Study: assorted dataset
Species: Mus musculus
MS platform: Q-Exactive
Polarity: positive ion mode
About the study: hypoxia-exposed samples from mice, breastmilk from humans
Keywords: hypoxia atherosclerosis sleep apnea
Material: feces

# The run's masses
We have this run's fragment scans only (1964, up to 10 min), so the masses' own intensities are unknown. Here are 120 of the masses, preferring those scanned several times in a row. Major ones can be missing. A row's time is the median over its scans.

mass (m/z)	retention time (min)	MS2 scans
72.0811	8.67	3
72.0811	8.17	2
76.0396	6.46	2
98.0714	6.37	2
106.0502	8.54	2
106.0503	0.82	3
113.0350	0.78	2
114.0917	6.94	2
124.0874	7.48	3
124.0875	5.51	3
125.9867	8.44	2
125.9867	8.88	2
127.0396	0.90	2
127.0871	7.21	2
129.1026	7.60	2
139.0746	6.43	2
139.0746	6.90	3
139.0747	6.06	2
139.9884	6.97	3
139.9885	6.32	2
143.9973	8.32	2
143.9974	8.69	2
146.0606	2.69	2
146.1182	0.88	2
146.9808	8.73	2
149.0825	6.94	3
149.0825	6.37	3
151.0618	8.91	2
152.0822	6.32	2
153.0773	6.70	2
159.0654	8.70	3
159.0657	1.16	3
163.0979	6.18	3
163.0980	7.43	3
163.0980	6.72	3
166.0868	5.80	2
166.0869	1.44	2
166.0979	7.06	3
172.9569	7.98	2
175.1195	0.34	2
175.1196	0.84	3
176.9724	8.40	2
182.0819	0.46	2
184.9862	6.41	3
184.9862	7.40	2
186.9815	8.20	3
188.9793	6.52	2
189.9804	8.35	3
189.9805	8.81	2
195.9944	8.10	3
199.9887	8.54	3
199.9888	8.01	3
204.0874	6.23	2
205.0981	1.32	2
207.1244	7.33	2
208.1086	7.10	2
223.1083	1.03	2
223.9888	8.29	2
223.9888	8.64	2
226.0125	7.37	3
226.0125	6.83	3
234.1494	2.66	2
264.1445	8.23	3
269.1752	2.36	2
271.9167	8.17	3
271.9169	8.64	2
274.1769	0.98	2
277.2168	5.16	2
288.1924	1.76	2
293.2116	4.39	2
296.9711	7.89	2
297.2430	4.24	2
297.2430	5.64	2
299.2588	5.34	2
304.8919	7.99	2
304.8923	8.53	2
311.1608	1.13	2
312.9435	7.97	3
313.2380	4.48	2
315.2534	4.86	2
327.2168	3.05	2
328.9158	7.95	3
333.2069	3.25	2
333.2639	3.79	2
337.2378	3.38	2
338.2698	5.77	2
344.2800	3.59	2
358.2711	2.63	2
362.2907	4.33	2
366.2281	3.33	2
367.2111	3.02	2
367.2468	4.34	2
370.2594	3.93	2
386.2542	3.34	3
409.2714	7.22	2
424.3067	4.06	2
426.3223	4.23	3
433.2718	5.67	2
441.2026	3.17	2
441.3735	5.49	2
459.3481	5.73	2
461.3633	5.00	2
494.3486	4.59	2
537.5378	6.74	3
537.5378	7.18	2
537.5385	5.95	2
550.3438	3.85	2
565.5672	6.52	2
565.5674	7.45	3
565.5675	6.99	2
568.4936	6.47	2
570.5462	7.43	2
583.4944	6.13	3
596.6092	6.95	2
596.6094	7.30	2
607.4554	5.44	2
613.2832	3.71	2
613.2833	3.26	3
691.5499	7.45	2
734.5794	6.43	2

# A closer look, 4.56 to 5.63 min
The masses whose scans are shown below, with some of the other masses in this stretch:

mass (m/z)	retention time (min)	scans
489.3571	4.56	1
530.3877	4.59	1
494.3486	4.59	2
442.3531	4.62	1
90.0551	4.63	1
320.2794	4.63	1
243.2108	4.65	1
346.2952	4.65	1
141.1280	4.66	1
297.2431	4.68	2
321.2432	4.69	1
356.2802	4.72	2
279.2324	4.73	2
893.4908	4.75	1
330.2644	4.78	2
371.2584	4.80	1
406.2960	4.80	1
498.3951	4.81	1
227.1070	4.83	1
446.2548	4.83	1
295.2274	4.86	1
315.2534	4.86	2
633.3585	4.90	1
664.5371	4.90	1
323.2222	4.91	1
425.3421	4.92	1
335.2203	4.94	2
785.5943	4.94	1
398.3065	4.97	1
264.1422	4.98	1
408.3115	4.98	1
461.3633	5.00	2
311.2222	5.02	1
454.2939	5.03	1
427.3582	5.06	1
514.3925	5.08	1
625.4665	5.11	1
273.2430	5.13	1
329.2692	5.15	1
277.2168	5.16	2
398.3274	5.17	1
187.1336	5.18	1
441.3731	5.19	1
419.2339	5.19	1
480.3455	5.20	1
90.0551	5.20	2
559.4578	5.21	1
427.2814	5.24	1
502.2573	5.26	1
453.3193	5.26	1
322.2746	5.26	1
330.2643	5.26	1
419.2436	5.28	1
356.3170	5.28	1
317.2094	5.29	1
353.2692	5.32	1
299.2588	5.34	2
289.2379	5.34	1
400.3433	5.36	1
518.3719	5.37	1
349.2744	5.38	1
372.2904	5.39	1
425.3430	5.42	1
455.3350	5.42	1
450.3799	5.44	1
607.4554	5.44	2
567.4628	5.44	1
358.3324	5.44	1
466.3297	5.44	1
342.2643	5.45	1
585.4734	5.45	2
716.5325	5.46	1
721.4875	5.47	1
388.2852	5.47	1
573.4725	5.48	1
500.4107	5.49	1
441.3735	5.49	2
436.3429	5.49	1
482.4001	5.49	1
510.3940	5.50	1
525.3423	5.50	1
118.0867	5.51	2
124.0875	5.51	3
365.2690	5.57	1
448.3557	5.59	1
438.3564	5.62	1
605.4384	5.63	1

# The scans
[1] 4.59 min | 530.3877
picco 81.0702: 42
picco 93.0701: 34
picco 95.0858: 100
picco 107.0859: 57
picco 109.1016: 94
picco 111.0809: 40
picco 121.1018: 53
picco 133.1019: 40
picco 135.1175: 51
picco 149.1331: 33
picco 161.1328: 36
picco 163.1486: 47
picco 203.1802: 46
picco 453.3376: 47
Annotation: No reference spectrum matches. Tentative formulas, best first: C29H56NO5S+ 0.33. By mass alone: 163.1486 C12H19+, 161.1328 C12H17+, 149.1331 C11H17+, 135.1175 C10H15+, 133.1019 C10H13+, 111.0809 C7H11O+, 109.1016 C8H13+, 107.0859 C8H11+, 95.0858 C7H11+, 93.0701 C7H9+, 81.0702 C6H9+.

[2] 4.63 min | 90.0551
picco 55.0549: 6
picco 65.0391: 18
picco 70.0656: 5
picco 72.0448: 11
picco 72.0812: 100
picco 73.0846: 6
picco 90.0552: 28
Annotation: Ion C3H8NO2+, likely [M+H]+ of C3H7NO2; structure open. Much of the strong signal is not assigned to this ion.

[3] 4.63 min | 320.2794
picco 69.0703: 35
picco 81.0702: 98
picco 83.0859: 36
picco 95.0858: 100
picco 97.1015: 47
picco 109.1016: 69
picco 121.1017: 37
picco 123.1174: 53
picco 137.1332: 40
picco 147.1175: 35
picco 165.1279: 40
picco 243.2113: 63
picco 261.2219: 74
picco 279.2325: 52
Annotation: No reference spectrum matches. No formula scored well. By mass alone: 109.1016 C8H13+, 97.1015 C7H13+, 95.0858 C7H11+, 83.0859 C6H11+, 81.0702 C6H9+, 69.0703 C5H9+.

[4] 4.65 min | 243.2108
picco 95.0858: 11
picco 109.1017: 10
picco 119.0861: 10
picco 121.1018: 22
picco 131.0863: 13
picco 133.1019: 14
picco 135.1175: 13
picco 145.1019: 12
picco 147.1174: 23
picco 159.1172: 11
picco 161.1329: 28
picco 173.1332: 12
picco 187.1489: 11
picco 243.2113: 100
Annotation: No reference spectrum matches. No formula scored well. Losses from the precursor: C4H8 to 187.1489. By mass alone: 173.1332 C13H17+, 161.1329 C12H17+, 159.1172 C12H15+, 147.1174 C11H15+, 145.1019 C11H13+, 135.1175 C10H15+, 133.1019 C10H13+, 131.0863 C10H11+, 119.0861 C9H11+, 109.1017 C8H13+, 95.0858 C7H11+.

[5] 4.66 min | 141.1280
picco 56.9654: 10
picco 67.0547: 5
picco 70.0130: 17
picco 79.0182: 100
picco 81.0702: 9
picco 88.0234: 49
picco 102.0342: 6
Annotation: Ion C9H17O+, likely [M+H]+ of C9H16O; structure open. Much of the strong signal is not assigned to this ion.

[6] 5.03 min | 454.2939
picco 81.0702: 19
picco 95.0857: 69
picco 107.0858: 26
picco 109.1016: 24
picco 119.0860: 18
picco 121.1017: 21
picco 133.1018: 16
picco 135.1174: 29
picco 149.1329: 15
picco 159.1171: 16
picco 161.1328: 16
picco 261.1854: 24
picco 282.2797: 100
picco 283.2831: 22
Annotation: A weak lead: LPE 16:0, C21H44NO7P, [M+H]+. This scan alone may not settle the call. (p = 0.69).
Peak formulas, by exact mass: m/z 282.2797 C18H36NO+ (C3H9O6P lost); m/z 161.1328 C12H17+; m/z 159.1171 C12H15+; m/z 149.1329 C11H17+; m/z 135.1174 C10H15+; m/z 133.1018 C10H13+; m/z 119.0860 C9H11+; m/z 109.1016 C8H13+; m/z 107.0858 C8H11+; m/z 95.0857 C7H11+; m/z 81.0702 C6H9+

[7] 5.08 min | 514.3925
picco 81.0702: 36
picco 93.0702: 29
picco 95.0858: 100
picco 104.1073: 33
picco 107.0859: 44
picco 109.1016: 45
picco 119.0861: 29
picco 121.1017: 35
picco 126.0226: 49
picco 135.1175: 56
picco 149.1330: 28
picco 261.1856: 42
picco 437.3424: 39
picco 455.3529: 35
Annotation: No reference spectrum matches. Tentative formulas, best first: C29H56NO4S+ 0.62. If C29H56NO4S+: peaks explained: 261.1856 C17H25O2+, 149.1330 C11H17+, 135.1175 C10H15+, 126.0226 C2H8NO3S+, 119.0861 C9H11+, 109.1016 C8H13+, 107.0859 C8H11+, 104.1073 C5H14NO+, 95.0858 C7H11+, 93.0702 C7H9+, 81.0702 C6H9+.

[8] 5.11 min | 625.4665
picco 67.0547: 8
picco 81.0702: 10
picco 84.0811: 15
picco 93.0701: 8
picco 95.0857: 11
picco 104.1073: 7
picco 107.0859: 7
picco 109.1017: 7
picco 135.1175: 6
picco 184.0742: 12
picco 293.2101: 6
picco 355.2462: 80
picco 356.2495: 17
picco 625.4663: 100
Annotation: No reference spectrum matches. No formula scored well. By mass alone: 135.1175 C10H15+, 109.1017 C8H13+, 107.0859 C8H11+, 104.1073 C5H14NO+, 95.0857 C7H11+, 93.0701 C7H9+, 84.0811 C5H10N+, 81.0702 C6H9+, 67.0547 C5H7+. Commonly read as 84.0811 (lysine or pipecolate immonium), though other structures fit.

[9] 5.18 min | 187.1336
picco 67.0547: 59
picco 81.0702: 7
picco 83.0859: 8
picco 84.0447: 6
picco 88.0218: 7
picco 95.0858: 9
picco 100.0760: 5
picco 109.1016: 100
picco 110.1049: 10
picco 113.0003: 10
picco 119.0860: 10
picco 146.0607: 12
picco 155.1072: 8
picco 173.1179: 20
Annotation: Ion C10H19O3+, likely [M+H]+ of C10H18O3; structure open. (p = 0.78).
Peak formulas, by exact mass: m/z 173.1179 C9H17O3+ (CH2 lost); m/z 155.1072 C9H15O2+ (CH4O lost); m/z 119.0860 C9H11+; m/z 109.1016 C8H13+ (C2H6O3 lost); m/z 95.0858 C7H11+ (C3H8O3 lost); m/z 83.0859 C6H11+ (C4H8O3 lost); m/z 81.0702 C6H9+ (C4H10O3 lost); m/z 67.0547 C5H7+ (C5H12O3 lost)
Structure candidates for C10H18O3 [M+H]+, most likely first: 0.23 Methyl 9-oxononanoate, COC(=O)CCCCCCCC=O; 0.77 not listed

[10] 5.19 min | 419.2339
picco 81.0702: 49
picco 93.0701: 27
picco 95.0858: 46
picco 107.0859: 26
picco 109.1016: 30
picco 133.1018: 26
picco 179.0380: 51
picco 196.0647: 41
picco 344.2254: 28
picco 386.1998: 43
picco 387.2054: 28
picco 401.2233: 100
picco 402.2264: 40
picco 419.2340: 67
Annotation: Ion formula probably C26H31N2O3+. (p = 0.64).
Peak formulas, by exact mass: m/z 419.2340 precursor; m/z 401.2233 C26H29N2O2+ (H2O lost); m/z 386.1998 C25H26N2O2+•; m/z 344.2254 C24H28N2+•; m/z 196.0647 C12H8N2O+•; m/z 133.1018 C10H13+; m/z 109.1016 C8H13+; m/z 107.0859 C8H11+; m/z 95.0858 C7H11+; m/z 93.0701 C7H9+; m/z 81.0702 C6H9+

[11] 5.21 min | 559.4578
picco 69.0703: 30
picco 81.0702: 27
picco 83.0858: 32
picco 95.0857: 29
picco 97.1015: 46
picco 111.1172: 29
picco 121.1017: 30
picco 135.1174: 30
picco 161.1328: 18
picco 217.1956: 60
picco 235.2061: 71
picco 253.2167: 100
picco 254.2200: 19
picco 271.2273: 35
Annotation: Ion formula probably C32H63O7+. (p = 0.53).
Peak formulas, by exact mass: m/z 271.2273 C16H31O3+; m/z 253.2167 C16H29O2+; m/z 235.2061 C16H27O+; m/z 217.1956 C16H25+; m/z 161.1328 C12H17+; m/z 135.1174 C10H15+; m/z 111.1172 C8H15+; m/z 97.1015 C7H13+; m/z 95.0857 C7H11+; m/z 83.0858 C6H11+; m/z 81.0702 C6H9+; m/z 69.0703 C5H9+
Structure candidates for C32H62O7 [M+H]+, most likely first: 0.07 O=C(O)CCCCCCCCC(O)CCCCCCOC(=O)CCCCCCCCC(O)CCCCCCO; 0.06 O=C(O)CCCCCCCCC(CCCCCCO)OC(=O)CCCCCCCCC(O)CCCCCCO; 0.87 not listed

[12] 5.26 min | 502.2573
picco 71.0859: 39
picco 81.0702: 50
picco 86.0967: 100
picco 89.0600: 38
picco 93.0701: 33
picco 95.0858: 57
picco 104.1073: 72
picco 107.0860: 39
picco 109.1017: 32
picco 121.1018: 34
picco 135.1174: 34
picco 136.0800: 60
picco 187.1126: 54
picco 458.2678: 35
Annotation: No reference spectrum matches. No formula scored well. Losses from the precursor: CO2 to 458.2678. By mass alone: 135.1174 C10H15+, 109.1017 C8H13+, 107.0860 C8H11+, 104.1073 C5H14NO+, 95.0858 C7H11+, 93.0701 C7H9+, 89.0600 C4H9O2+, 86.0967 C5H12N+, 81.0702 C6H9+, 71.0859 C5H11+. Commonly read as 104.1073 (choline), 89.0600 (polyethylene glycol unit), 86.0967 (leucine or isoleucine immonium), though other structures fit.

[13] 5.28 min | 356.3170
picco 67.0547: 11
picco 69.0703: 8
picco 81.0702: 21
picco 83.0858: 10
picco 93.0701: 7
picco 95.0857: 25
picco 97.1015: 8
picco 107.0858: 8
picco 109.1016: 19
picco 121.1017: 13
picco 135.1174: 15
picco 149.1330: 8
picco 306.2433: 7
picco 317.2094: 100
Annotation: Ion C21H42NO3+, likely [M+NH4]+ of C21H38O3; structure open. (p = 0.91).
Peak formulas, by exact mass: m/z 149.1330 C11H17+; m/z 135.1174 C10H15+; m/z 109.1016 C8H13+; m/z 107.0858 C8H11+; m/z 97.1015 C7H13+; m/z 95.0857 C7H11+; m/z 93.0701 C7H9+; m/z 83.0858 C6H11+; m/z 81.0702 C6H9+; m/z 69.0703 C5H9+; m/z 67.0547 C5H7+

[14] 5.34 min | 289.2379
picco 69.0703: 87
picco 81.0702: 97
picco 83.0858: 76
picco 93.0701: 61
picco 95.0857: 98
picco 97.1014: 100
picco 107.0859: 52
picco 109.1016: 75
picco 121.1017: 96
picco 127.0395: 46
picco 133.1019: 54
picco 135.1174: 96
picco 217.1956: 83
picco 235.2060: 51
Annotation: Ion C16H33O4+, likely [M+H]+ of C16H32O4; structure open. (p = 0.99).
Peak formulas, by exact mass: m/z 235.2060 C16H27O+ (3 H2O lost); m/z 217.1956 C16H25+; m/z 135.1174 C10H15+; m/z 133.1019 C10H13+; m/z 109.1016 C8H13+; m/z 107.0859 C8H11+; m/z 97.1014 C7H13+ (C9H20O4 lost); m/z 95.0857 C7H11+; m/z 93.0701 C7H9+; m/z 83.0858 C6H11+; m/z 81.0702 C6H9+; m/z 69.0703 C5H9+
Structure candidates for C16H32O4 [M+H]+, most likely first: 0.13 10,16-dihydroxyhexadecanoic acid, O=C(O)CCCCCCCCC(O)CCCCCCO; 0.05 9,16-dihydroxy-palmitic acid, O=C(O)CCCCCCCC(O)CCCCCCCO; 0.03 11,16-dihydroxyhexadecanoic acid, O=C(O)CCCCCCCCCC(O)CCCCCO; 0.79 not listed

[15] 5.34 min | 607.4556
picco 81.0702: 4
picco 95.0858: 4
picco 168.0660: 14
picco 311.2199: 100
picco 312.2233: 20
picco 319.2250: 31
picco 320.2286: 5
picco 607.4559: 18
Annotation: Ion formula probably C34H64NaO7+.
Peak formulas, by exact mass: m/z 607.4559 precursor; m/z 319.2250 C18H32NaO3+; m/z 311.2199 C16H32NaO4+; m/z 95.0858 C7H11+; m/z 81.0702 C6H9+

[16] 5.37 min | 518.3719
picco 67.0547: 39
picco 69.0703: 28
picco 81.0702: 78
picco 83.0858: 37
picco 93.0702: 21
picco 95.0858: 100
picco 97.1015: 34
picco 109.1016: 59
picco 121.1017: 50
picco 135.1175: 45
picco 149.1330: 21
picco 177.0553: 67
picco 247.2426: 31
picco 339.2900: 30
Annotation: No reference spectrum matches. No formula scored well. By mass alone: 149.1330 C11H17+, 135.1175 C10H15+, 109.1016 C8H13+, 97.1015 C7H13+, 95.0858 C7H11+, 93.0702 C7H9+, 83.0858 C6H11+, 81.0702 C6H9+, 69.0703 C5H9+, 67.0547 C5H7+.

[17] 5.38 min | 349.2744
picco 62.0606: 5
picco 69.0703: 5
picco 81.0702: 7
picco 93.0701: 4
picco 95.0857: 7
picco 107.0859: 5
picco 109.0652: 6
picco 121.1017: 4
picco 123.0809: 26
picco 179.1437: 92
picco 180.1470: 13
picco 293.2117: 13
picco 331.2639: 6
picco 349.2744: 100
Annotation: Tentatively 12,15-Epoxy-13,14-dimethyleicosa-10,12,14-trienoic acid, CCCCCc1oc(C=CCCCCCCCCC(=O)O)c(C)c1C or a related isomer (C22H36O3, [M+H]+). (p = 0.53).
Peak formulas, by exact mass: m/z 349.2744 precursor; m/z 331.2639 C22H35O2+ (H2O lost); m/z 293.2117 C18H29O3+ (C4H8 lost); m/z 179.1437 C12H19O+ (C10H18O2 lost); m/z 123.0809 C8H11O+; m/z 109.0652 C7H9O+; m/z 107.0859 C8H11+; m/z 95.0857 C7H11+; m/z 93.0701 C7H9+; m/z 81.0702 C6H9+; m/z 69.0703 C5H9+

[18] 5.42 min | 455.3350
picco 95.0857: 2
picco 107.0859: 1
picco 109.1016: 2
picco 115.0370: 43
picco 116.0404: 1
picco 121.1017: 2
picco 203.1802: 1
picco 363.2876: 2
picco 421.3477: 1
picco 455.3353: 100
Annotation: Ion C24H48NaO6+, likely [M+Na]+ of C24H48O6; structure open. (p = 0.95).
Peak formulas, by exact mass: m/z 455.3353 precursor; m/z 363.2876 C21H40NaO3+ (C3H8O3 lost); m/z 115.0370 C3H8NaO3+; m/z 95.0857 C7H11+

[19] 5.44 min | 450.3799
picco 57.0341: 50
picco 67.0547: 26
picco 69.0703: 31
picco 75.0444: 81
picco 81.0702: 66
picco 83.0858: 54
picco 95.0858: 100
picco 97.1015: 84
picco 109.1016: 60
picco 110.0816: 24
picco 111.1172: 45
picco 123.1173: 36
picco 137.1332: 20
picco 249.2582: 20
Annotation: Elutes with scan 18, and together they fit one molecule, C24H48O6, as [M+Na]+ there and [M+NH4]+ here. That would make the ion C24H52NO6+.
Peak formulas, by exact mass: m/z 137.1332 C10H17+; m/z 123.1173 C9H15+; m/z 111.1172 C8H15+; m/z 109.1016 C8H13+; m/z 97.1015 C7H13+; m/z 95.0858 C7H11+; m/z 83.0858 C6H11+; m/z 81.0702 C6H9+; m/z 75.0444 C3H7O2+; m/z 69.0703 C5H9+; m/z 67.0547 C5H7+; m/z 57.0341 C3H5O+

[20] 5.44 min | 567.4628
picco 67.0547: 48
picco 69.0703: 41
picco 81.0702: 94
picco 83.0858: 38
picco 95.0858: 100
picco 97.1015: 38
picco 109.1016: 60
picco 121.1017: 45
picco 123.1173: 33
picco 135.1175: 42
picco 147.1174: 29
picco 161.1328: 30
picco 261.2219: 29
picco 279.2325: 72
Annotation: Ion formula probably C34H63O6+. (p = 0.53).
Peak formulas, by exact mass: m/z 279.2325 C18H31O2+; m/z 261.2219 C18H29O+; m/z 161.1328 C12H17+; m/z 147.1174 C11H15+; m/z 135.1175 C10H15+; m/z 123.1173 C9H15+; m/z 109.1016 C8H13+; m/z 97.1015 C7H13+; m/z 95.0858 C7H11+; m/z 83.0858 C6H11+; m/z 81.0702 C6H9+; m/z 69.0703 C5H9+; m/z 67.0547 C5H7+

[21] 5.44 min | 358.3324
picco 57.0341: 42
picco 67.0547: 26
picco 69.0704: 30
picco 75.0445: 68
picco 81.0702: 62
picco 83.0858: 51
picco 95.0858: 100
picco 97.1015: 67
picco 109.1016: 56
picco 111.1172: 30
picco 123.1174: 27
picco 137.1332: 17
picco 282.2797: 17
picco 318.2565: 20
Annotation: Ion C21H44NO3+, likely [M+NH4]+ of C21H40O3; structure open. (p = 0.89).
Peak formulas, by exact mass: m/z 282.2797 C18H36NO+ (C3H8O2 lost); m/z 137.1332 C10H17+; m/z 123.1174 C9H15+; m/z 111.1172 C8H15+; m/z 109.1016 C8H13+; m/z 97.1015 C7H13+; m/z 95.0858 C7H11+; m/z 83.0858 C6H11+; m/z 81.0702 C6H9+; m/z 75.0445 C3H7O2+; m/z 69.0704 C5H9+; m/z 67.0547 C5H7+; m/z 57.0341 C3H5O+

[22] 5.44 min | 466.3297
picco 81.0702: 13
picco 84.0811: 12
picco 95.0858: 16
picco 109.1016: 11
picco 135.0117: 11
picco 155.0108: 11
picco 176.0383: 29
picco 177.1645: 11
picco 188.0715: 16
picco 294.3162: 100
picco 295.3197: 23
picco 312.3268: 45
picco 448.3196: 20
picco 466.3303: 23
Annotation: Likely the lipid LPE O-18:1 (C23H48NO6P, [M+H]+). (p = 0.83).
Peak formulas, by exact mass: m/z 466.3303 precursor; m/z 448.3196 C23H47NO5P+ (H2O lost); m/z 312.3268 C20H42NO+ (C3H7O5P lost); m/z 294.3162 C20H40N+ (C3H9O6P lost); m/z 177.1645 C13H21+; m/z 155.0108 C3H8O5P+; m/z 109.1016 C8H13+; m/z 95.0858 C7H11+; m/z 84.0811 C5H10N+; m/z 81.0702 C6H9+

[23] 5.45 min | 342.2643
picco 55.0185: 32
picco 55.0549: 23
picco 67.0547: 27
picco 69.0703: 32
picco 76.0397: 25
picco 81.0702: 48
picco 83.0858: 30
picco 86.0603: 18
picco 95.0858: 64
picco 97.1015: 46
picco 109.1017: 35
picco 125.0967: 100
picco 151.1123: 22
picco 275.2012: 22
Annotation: Ion formula C19H36NO4+; adduct and structure open. (p = 1.00).
Peak formulas, by exact mass: m/z 275.2012 C18H27O2+; m/z 151.1123 C10H15O+ (C9H21NO3 lost); m/z 125.0967 C8H13O+; m/z 109.1017 C8H13+; m/z 97.1015 C7H13+; m/z 95.0858 C7H11+; m/z 83.0858 C6H11+; m/z 81.0702 C6H9+; m/z 69.0703 C5H9+; m/z 67.0547 C5H7+; m/z 55.0549 C4H7+; m/z 55.0185 C3H3O+

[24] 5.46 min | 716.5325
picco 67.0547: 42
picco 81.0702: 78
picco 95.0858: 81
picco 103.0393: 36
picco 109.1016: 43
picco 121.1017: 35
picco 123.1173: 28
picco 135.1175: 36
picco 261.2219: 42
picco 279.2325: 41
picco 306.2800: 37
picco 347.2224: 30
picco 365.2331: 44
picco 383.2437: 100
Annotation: Ion formula probably C39H74NO10+. (p = 0.69).
Peak formulas, by exact mass: m/z 383.2437 C21H35O6+; m/z 365.2331 C21H33O5+; m/z 347.2224 C21H31O4+; m/z 306.2800 C20H36NO+; m/z 279.2325 C18H31O2+; m/z 261.2219 C18H29O+; m/z 135.1175 C10H15+; m/z 123.1173 C9H15+; m/z 109.1016 C8H13+; m/z 103.0393 C4H7O3+; m/z 95.0858 C7H11+; m/z 81.0702 C6H9+; m/z 67.0547 C5H7+

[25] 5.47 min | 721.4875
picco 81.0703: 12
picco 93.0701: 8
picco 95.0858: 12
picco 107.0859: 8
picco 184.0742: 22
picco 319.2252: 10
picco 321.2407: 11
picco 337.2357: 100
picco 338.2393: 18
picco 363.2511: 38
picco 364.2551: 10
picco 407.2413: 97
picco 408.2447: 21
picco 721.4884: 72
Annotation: Ion formula probably C39H70NaO10+. This spectrum alone may not be enough to confirm it. (p = 0.67).
Peak formulas, by exact mass: m/z 721.4884 precursor; m/z 407.2413 C21H36NaO6+; m/z 363.2511 C20H36NaO4+; m/z 337.2357 C18H34NaO4+; m/z 321.2407 C18H34NaO3+; m/z 319.2252 C18H32NaO3+; m/z 107.0859 C8H11+; m/z 95.0858 C7H11+; m/z 93.0701 C7H9+; m/z 81.0703 C6H9+

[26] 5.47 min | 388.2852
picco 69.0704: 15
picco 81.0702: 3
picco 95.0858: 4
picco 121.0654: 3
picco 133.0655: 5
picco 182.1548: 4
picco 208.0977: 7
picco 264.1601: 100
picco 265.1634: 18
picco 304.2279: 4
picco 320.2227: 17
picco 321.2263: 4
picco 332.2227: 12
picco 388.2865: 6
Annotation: Ion C24H38NO3+, likely [M+H]+ of C24H37NO3; structure open. (p = 0.96).
Peak formulas, by exact mass: m/z 388.2865 precursor; m/z 332.2227 C20H30NO3+ (C4H8 lost); m/z 320.2227 C19H30NO3+ (C5H8 lost); m/z 304.2279 C19H30NO2+ (C5H8O lost); m/z 264.1601 C15H22NO3+ (C9H16 lost); m/z 208.0977 C11H14NO3+ (C13H24 lost); m/z 133.0655 C9H9O+; m/z 95.0858 C7H11+; m/z 69.0704 C5H9+

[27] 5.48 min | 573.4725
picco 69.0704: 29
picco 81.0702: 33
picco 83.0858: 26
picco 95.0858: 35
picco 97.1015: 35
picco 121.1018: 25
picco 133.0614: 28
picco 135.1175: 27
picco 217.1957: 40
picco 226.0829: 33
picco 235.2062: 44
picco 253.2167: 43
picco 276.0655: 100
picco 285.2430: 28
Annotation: Ion C33H65O7+, likely [M+H]+ of C33H64O7; structure open. (p = 0.71).
Peak formulas, by exact mass: m/z 285.2430 C17H33O3+; m/z 253.2167 C16H29O2+; m/z 235.2062 C16H27O+; m/z 217.1957 C16H25+; m/z 135.1175 C10H15+; m/z 97.1015 C7H13+; m/z 95.0858 C7H11+; m/z 83.0858 C6H11+; m/z 81.0702 C6H9+; m/z 69.0704 C5H9+

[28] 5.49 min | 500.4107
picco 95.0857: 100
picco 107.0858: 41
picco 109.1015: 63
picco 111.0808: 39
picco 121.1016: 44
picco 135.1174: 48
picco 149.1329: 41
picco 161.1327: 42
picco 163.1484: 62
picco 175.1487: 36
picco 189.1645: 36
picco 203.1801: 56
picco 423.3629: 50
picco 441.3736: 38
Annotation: Ion formula probably C32H54NO3+. (p = 0.76).
Peak formulas, by exact mass: m/z 441.3736 C30H49O2+ (C2H5NO lost); m/z 423.3629 C30H47O+ (C2H7NO2 lost); m/z 203.1801 C15H23+; m/z 189.1645 C14H21+; m/z 175.1487 C13H19+; m/z 163.1484 C12H19+; m/z 161.1327 C12H17+; m/z 149.1329 C11H17+; m/z 135.1174 C10H15+; m/z 111.0808 C7H11O+; m/z 109.1015 C8H13+; m/z 107.0858 C8H11+; m/z 95.0857 C7H11+

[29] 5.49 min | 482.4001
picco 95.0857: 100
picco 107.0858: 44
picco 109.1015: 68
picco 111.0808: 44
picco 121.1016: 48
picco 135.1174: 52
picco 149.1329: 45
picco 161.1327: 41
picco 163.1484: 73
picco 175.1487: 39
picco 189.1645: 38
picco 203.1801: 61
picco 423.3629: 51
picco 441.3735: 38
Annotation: Ion formula C32H52NO2+; adduct and structure open. Another ion of the same compound would help confirm this. (p = 0.93).
Peak formulas, by exact mass: m/z 441.3735 C30H49O2+ (C2H3N lost); m/z 423.3629 C30H47O+ (C2H5NO lost); m/z 203.1801 C15H23+; m/z 189.1645 C14H21+; m/z 175.1487 C13H19+; m/z 163.1484 C12H19+; m/z 161.1327 C12H17+; m/z 149.1329 C11H17+; m/z 135.1174 C10H15+; m/z 111.0808 C7H11O+; m/z 109.1015 C8H13+; m/z 107.0858 C8H11+; m/z 95.0857 C7H11+

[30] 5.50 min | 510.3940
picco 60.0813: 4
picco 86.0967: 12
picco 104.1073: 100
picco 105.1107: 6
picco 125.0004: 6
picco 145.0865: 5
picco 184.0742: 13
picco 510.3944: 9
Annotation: Ion C26H57NO6P+, likely [M+H]+ of C26H56NO6P; structure open. (p = 0.89). Class: Glycerophospholipids.
Peak formulas, by exact mass: m/z 510.3944 precursor; m/z 184.0742 C5H15NO4P+; m/z 145.0865 C7H13O3+; m/z 125.0004 C2H6O4P+; m/z 104.1073 C5H14NO+; m/z 86.0967 C5H12N+

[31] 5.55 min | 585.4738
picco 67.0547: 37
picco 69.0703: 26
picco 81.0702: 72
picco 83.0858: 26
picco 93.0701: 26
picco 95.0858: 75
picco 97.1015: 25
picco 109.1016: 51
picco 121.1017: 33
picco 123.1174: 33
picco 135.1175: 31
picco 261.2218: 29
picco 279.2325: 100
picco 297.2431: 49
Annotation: Ion formula probably C34H65O7+.
Peak formulas, by exact mass: m/z 297.2431 C18H33O3+; m/z 279.2325 C18H31O2+; m/z 261.2218 C18H29O+; m/z 135.1175 C10H15+; m/z 123.1174 C9H15+; m/z 109.1016 C8H13+; m/z 97.1015 C7H13+; m/z 95.0858 C7H11+; m/z 93.0701 C7H9+; m/z 83.0858 C6H11+; m/z 81.0702 C6H9+; m/z 69.0703 C5H9+; m/z 67.0547 C5H7+

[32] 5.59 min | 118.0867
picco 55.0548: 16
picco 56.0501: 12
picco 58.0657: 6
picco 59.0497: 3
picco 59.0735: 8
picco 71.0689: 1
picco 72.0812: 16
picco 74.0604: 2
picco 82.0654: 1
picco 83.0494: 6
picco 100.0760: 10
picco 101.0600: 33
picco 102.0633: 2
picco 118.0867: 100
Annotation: Ion formula C5H12NO2+; adduct and structure open. (p = 1.00). Class: Fatty Acyls.
Peak formulas, by exact mass: m/z 118.0867 precursor; m/z 101.0600 C5H9O2+ (NH3 lost); m/z 100.0760 C5H10NO+ (H2O lost); m/z 83.0494 C5H7O+ (H2O + NH3 lost); m/z 74.0604 C3H8NO+ (C2H4O lost); m/z 72.0812 C4H10N+ (CH2O2 lost); m/z 59.0497 C3H7O+ (C2H5NO lost); m/z 58.0657 C3H8N+ (C2H4O2 lost); m/z 56.0501 C3H6N+ (C2H6O2 lost); m/z 55.0548 C4H7+ (CH5NO2 lost)

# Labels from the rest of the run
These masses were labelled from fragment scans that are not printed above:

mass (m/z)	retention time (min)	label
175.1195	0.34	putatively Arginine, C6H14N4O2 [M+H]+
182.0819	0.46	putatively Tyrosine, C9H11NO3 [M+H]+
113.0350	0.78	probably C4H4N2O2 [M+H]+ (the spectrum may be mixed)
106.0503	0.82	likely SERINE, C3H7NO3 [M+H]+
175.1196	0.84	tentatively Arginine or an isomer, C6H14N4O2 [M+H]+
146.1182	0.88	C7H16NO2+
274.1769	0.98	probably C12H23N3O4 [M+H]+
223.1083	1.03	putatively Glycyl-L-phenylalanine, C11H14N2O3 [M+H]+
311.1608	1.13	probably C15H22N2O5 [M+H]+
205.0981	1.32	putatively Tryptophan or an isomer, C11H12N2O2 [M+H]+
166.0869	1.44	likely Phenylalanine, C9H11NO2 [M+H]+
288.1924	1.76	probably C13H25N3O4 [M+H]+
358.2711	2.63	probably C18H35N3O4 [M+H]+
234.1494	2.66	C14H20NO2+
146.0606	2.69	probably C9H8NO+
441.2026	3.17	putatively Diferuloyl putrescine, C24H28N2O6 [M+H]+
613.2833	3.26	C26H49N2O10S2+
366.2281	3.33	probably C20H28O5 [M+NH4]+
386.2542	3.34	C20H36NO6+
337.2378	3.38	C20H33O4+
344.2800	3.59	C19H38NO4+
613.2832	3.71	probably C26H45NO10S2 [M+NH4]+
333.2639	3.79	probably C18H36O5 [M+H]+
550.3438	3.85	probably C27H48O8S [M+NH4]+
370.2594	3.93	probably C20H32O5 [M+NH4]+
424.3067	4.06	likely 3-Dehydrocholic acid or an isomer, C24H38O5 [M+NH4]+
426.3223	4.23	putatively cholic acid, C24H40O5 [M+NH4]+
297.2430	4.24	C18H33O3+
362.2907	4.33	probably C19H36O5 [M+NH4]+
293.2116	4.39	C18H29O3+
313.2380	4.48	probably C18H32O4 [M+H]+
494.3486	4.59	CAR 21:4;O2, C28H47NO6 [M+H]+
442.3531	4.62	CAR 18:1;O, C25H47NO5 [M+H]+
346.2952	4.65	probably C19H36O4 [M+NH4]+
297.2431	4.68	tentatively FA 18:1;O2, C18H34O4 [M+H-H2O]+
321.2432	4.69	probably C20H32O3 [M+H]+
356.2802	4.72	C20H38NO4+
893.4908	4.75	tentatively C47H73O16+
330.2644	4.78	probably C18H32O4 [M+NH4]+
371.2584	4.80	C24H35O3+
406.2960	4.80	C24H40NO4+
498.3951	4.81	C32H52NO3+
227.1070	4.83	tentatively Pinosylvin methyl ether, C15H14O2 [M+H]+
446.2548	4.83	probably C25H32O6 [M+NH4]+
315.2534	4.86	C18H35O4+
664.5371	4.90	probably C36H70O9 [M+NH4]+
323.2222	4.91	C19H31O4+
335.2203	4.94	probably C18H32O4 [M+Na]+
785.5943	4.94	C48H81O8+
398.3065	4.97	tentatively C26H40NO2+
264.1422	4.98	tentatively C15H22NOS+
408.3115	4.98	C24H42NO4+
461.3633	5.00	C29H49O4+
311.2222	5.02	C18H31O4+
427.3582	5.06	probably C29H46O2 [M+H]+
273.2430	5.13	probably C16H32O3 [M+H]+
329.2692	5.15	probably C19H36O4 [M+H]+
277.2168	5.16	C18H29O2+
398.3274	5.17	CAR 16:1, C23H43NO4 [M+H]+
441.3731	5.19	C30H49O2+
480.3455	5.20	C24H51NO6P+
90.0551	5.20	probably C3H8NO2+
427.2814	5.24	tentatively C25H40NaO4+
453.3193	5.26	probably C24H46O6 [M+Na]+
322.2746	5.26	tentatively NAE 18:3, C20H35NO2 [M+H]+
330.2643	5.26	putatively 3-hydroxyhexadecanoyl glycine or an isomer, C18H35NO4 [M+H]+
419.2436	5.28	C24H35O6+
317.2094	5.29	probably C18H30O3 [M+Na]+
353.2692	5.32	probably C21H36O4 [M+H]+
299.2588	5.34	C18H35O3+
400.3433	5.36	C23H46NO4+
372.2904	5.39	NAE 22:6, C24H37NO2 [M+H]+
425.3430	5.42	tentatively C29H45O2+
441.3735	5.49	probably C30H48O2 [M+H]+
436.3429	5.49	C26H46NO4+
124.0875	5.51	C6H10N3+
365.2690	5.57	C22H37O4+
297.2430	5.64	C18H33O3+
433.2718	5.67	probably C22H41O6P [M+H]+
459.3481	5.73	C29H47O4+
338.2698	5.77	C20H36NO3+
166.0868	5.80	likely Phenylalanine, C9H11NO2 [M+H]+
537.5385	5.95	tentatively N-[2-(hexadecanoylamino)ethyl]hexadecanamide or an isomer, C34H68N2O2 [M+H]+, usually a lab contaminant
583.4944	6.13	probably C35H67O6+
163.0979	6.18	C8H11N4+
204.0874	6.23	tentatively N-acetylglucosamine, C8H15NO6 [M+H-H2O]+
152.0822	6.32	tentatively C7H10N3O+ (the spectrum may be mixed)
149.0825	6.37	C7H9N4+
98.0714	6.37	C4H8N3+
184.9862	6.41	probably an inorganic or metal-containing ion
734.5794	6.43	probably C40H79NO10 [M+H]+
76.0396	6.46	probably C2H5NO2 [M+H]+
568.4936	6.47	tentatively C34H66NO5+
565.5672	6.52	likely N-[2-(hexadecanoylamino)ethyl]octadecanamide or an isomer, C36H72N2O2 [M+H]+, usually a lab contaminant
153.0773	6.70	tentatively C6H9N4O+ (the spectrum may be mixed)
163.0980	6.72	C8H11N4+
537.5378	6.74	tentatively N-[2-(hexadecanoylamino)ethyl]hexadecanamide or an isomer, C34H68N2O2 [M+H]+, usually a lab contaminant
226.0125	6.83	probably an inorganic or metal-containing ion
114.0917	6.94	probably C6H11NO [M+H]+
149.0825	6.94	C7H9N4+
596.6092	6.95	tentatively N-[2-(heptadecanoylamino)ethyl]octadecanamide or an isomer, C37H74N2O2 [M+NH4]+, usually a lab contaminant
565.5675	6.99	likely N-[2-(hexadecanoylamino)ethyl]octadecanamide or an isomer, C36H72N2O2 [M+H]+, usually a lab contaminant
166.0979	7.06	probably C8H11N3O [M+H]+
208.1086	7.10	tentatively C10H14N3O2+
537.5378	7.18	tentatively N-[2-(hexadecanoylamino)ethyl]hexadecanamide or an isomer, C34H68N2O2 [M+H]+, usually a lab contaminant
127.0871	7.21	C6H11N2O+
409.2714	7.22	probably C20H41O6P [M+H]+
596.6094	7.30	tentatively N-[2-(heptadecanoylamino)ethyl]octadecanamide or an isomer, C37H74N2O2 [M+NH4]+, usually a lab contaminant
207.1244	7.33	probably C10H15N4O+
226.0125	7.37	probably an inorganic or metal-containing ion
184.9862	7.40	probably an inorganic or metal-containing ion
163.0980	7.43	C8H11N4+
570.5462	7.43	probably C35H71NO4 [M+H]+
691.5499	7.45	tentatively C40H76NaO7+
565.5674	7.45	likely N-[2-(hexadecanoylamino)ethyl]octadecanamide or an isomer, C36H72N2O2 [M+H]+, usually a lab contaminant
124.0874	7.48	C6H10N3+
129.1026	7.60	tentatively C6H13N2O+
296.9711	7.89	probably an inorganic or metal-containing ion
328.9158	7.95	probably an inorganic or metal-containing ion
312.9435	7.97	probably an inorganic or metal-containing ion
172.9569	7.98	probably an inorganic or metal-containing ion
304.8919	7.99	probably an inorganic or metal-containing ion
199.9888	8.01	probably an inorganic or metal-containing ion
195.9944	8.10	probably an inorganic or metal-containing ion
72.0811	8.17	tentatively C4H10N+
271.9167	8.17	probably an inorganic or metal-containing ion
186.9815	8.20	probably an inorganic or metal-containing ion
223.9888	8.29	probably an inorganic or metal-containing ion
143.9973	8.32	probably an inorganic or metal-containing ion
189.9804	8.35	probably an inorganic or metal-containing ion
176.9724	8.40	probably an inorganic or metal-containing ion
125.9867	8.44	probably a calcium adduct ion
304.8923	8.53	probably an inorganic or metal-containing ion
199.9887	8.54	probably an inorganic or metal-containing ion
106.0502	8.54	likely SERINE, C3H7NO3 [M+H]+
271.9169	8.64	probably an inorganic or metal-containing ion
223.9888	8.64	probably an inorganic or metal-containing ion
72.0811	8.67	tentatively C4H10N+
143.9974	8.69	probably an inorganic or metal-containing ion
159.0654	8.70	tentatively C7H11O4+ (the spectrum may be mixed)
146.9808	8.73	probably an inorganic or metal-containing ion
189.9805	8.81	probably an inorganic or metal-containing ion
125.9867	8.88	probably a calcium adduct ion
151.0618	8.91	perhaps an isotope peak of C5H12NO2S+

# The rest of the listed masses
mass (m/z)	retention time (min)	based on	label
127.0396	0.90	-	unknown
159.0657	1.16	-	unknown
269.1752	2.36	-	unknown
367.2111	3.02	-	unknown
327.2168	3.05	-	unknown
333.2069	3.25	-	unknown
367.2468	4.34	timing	probably [M+Na]+ of the molecule that gives 362.2907 (C19H36O5)
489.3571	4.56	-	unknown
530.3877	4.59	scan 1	unknown
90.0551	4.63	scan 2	probably C3H7NO2 [M+H]+ (the spectrum may be mixed)
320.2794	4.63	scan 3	unknown
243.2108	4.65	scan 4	unknown
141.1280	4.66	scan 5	probably C9H16O [M+H]+ (the spectrum may be mixed)
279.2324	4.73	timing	probably [M+H-2H2O]+ of the molecule that gives 297.2431 (tentatively FA 18:1;O2)
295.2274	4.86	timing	probably [M+H-H2O]+ of the molecule that gives 330.2644 (C18H32O4)
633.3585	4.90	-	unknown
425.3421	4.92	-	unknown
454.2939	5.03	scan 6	tentatively LPE 16:0, C21H44NO7P [M+H]+
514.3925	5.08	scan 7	unknown
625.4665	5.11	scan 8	unknown
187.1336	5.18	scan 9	probably C10H18O3 [M+H]+
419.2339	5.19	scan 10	tentatively C26H31N2O3+
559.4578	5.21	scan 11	tentatively C32H63O7+
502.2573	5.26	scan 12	unknown
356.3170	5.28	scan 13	probably C21H38O3 [M+NH4]+
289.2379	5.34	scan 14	probably C16H32O4 [M+H]+
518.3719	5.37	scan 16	unknown
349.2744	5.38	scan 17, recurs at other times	tentatively 12,15-Epoxy-13,14-dimethyleicosa-10,12,14-trienoic acid or an isomer, C22H36O3 [M+H]+ (perhaps background, or a peak's tail)
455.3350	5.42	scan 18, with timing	probably [M+Na]+ of the molecule that gives 450.3799 (C24H48O6)
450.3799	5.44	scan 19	probably C24H48O6 [M+NH4]+
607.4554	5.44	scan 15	tentatively C34H64NaO7+
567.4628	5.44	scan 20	tentatively C34H63O6+
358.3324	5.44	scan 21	probably C21H40O3 [M+NH4]+
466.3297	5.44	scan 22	likely LPE O-18:1, C23H48NO6P [M+H]+
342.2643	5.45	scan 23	C19H36NO4+
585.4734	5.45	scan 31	tentatively C34H65O7+
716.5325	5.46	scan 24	tentatively C39H74NO10+
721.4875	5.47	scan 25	tentatively C39H70NaO10+
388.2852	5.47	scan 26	probably C24H37NO3 [M+H]+
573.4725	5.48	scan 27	probably C33H64O7 [M+H]+
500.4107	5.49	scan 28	tentatively C32H54NO3+
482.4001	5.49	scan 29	probably C32H52NO2+
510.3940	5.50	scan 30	probably C26H56NO6P [M+H]+
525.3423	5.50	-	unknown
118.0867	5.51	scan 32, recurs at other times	C5H12NO2+ (perhaps background, or a peak's tail)
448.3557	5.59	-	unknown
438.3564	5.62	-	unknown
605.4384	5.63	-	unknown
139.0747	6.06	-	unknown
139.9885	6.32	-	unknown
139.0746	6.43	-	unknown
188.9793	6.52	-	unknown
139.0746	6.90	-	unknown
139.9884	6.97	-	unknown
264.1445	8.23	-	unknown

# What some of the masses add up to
- At 4.33 min, 2 masses probably come from one molecule, C19H36O5: 362.2907 [M+NH4]+ and 367.2468 [M+Na]+.
- At 4.68 min, 2 masses probably come from one molecule, tentatively FA 18:1;O2 (C18H34O4): 297.2431 [M+H-H2O]+ and 279.2324 [M+H-2H2O]+.
- At 4.78 min, 2 masses probably come from one molecule, C18H32O4: 330.2644 [M+NH4]+ and 295.2274 [M+H-H2O]+.
- At 5.44 min, 2 masses probably come from one molecule, C24H48O6: 450.3799 [M+NH4]+ and 455.3350 [M+Na]+.